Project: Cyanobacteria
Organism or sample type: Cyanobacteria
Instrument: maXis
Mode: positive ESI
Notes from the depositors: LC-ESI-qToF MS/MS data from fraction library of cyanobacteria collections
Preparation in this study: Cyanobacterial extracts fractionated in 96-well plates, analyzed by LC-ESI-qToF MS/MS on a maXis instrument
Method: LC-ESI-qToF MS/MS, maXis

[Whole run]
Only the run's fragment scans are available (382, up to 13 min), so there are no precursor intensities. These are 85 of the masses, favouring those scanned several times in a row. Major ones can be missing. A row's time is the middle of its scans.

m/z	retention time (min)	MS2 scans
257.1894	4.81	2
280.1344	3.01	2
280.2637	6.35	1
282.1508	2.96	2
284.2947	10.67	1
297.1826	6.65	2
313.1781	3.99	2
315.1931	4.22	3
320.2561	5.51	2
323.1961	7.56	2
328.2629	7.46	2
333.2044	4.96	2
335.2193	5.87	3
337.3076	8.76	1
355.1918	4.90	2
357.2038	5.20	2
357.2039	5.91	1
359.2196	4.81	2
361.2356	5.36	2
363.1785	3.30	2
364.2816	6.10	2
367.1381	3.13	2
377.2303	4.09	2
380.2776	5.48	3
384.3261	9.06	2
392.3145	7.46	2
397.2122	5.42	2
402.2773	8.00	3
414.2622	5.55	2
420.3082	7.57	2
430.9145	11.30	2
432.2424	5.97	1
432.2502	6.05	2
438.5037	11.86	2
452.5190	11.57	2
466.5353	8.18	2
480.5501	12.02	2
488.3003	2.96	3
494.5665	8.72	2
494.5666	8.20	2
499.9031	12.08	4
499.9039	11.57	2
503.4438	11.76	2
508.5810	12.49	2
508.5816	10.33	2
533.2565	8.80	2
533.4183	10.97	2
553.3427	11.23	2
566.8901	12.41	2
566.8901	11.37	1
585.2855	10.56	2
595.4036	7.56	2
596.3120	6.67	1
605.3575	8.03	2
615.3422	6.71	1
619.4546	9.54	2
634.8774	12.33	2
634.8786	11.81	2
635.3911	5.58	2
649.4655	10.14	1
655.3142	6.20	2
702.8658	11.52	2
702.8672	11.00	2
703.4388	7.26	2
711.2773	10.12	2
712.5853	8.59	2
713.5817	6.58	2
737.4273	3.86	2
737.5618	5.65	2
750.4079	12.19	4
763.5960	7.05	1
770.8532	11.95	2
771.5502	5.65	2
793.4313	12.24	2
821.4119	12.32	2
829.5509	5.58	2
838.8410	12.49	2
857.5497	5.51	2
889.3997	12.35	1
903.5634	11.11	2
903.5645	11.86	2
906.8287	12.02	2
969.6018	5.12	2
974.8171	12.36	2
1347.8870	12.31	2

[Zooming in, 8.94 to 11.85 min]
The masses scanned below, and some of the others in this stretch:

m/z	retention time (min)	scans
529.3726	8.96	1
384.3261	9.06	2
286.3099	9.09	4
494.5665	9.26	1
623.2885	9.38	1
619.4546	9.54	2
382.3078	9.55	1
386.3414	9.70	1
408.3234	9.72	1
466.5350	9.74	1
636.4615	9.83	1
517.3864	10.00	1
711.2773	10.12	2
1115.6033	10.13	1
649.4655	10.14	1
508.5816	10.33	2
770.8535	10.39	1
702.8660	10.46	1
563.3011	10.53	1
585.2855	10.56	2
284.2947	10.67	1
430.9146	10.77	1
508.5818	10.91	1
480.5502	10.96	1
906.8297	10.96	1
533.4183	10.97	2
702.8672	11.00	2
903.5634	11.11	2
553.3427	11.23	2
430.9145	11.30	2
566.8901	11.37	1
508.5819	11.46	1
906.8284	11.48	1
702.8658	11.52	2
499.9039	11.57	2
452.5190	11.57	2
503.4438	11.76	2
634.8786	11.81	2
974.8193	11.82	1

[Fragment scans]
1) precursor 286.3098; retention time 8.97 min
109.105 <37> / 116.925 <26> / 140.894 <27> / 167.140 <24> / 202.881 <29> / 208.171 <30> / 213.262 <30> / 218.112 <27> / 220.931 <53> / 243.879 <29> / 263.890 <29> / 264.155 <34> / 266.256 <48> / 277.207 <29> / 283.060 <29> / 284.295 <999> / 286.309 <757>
Tentative composition C18H40NO+. A better scan would help confirm this.

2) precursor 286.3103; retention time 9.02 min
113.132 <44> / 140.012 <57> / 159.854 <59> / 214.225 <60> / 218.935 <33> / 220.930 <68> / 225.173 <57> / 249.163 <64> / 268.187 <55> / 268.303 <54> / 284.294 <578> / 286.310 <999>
Tentative composition C18H40NO+. A better scan would help confirm this.

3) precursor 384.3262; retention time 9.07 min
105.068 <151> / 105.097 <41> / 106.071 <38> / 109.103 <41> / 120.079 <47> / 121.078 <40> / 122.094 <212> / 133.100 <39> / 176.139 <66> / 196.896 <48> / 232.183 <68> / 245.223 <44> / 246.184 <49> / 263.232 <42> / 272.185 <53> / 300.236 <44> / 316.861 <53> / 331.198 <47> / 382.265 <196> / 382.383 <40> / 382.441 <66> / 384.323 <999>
Tentative composition C26H42NO+.

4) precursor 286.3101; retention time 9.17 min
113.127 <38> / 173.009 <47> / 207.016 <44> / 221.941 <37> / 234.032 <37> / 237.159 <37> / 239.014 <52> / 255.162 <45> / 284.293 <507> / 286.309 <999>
Tentative composition C18H40NO+.

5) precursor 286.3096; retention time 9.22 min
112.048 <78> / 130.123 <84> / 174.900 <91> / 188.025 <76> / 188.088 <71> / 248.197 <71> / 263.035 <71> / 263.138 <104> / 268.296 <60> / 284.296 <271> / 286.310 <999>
Mass differences fit H2O to 268.296. The ion is C18H40NO+. A better scan would help confirm this.

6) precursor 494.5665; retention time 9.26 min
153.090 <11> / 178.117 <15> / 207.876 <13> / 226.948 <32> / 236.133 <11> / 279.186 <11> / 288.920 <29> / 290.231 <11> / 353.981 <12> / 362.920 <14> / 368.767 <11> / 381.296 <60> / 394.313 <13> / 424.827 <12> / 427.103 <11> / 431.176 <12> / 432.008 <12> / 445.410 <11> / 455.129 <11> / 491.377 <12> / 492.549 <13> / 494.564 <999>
Tentative composition C34H72N+. A better scan would help confirm this.

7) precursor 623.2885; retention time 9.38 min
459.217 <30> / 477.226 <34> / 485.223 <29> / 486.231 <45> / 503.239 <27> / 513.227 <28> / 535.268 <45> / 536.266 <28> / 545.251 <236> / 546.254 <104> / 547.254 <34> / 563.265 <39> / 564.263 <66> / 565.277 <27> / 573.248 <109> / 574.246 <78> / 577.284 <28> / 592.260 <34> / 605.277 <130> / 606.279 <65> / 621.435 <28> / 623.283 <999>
Mass differences fit H2O to 605.277, CH2O2 to 577.284, C2H4O2 to 563.265, C6H10O4 to 477.226. Ion C36H39N4O6+, likely [M+H]+ of C36H38N4O6; structure open. Likely class: Tetrapyrroles and derivatives. A better scan would help confirm this.

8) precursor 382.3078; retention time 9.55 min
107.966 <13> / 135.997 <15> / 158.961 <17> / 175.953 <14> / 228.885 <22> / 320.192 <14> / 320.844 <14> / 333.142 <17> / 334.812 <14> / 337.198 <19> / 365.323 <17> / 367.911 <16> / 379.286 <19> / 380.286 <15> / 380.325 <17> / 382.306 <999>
Tentative composition C24H41NNaO+. Another ion of the same compound would help confirm this.

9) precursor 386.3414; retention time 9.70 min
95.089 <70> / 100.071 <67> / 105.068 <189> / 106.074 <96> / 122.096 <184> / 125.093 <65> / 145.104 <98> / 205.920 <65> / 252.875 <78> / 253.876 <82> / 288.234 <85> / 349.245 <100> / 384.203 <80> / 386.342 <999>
Ion C26H44NO+, likely [M+H]+ of C26H43NO; structure open.

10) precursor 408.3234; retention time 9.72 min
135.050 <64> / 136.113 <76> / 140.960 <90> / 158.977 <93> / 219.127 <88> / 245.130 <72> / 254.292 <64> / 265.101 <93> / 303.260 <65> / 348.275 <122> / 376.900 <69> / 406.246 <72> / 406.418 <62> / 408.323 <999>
Elutes with scan 9, and the two masses fit one molecule, C26H43NO, as [M+H]+ there and [M+Na]+ here. So this ion is probably C26H43NNaO+.

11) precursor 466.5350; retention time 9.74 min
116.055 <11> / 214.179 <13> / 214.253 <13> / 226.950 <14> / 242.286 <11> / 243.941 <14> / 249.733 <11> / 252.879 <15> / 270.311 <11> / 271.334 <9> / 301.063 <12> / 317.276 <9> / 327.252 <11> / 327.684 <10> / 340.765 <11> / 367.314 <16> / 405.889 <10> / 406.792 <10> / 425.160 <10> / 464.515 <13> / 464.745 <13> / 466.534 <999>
Tentative composition C32H68N+. A better scan would help confirm this.

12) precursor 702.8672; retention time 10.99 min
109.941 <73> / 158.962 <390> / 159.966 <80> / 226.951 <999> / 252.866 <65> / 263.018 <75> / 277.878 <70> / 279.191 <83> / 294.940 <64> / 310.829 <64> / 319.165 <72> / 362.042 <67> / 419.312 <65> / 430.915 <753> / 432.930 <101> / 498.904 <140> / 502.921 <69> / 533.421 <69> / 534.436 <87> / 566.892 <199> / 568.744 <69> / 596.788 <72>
Likely salt cluster ion.

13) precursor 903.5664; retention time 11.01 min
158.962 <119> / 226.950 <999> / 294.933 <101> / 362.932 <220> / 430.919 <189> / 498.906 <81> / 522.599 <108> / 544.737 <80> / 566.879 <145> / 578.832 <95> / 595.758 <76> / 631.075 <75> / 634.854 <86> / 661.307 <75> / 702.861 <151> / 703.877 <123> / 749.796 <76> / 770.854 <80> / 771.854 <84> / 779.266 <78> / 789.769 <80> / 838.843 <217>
Tentative composition C55H75N4O7+. A better scan would help confirm this. Much of the strong signal is not assigned to this ion.

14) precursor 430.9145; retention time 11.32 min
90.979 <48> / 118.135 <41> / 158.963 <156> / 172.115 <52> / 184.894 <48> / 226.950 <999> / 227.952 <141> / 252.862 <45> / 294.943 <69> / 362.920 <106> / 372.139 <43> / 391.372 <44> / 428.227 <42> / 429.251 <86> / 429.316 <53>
Likely salt cluster ion.

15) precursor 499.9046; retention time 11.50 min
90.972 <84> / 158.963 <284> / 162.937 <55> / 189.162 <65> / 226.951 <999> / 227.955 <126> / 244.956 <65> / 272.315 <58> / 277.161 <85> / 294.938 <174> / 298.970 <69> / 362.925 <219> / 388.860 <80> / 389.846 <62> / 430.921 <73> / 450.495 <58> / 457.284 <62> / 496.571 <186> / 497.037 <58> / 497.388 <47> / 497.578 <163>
Likely inorganic or metal-containing ion.

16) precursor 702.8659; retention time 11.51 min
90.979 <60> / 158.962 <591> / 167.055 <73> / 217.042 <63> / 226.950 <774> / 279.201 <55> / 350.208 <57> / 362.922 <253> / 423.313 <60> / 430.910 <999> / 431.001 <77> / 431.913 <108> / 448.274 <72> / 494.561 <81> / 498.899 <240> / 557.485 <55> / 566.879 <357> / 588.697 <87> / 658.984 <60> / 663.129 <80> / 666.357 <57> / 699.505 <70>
Likely salt cluster ion.

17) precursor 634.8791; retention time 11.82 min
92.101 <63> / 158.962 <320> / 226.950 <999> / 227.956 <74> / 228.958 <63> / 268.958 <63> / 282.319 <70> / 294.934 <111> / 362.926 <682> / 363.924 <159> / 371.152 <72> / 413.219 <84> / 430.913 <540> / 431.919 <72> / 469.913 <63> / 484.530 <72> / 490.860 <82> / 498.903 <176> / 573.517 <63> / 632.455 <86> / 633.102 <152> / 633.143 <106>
Likely salt cluster ion.

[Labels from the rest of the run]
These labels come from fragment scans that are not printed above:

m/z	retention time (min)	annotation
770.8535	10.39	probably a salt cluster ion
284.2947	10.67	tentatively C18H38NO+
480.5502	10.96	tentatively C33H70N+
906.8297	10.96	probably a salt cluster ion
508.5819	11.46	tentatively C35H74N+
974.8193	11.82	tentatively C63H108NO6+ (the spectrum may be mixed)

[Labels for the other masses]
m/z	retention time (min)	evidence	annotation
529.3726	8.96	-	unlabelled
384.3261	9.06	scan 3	tentatively C26H42NO+
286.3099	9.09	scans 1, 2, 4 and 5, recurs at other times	tentatively C18H40NO+ (perhaps background, or a peak's tail)
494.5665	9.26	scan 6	tentatively C34H72N+
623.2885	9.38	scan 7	probably C36H38N4O6 [M+H]+
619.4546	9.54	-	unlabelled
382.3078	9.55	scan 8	tentatively C24H41NNaO+
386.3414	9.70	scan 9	probably C26H43NO [M+H]+
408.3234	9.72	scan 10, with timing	probably [M+Na]+ of the molecule that gives 386.3414 (C26H43NO)
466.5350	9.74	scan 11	tentatively C32H68N+
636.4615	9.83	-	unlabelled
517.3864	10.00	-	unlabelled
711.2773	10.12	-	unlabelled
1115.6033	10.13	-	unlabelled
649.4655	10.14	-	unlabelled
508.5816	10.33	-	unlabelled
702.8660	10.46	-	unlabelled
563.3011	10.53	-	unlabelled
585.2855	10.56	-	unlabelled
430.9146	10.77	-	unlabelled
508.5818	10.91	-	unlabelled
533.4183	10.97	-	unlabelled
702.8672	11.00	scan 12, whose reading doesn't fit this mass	unlabelled
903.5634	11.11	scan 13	tentatively C55H75N4O7+ (the spectrum may be mixed)
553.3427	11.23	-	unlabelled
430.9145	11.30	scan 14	probably a salt cluster ion
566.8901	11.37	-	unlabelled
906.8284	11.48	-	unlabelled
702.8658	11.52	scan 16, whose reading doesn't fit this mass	unlabelled
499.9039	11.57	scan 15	probably an inorganic or metal-containing ion
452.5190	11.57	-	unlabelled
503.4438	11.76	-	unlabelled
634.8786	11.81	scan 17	probably a salt cluster ion

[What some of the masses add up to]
- At 9.70 min, 2 masses probably come from one molecule, C26H43NO: 386.3414 [M+H]+ and 408.3234 [M+Na]+.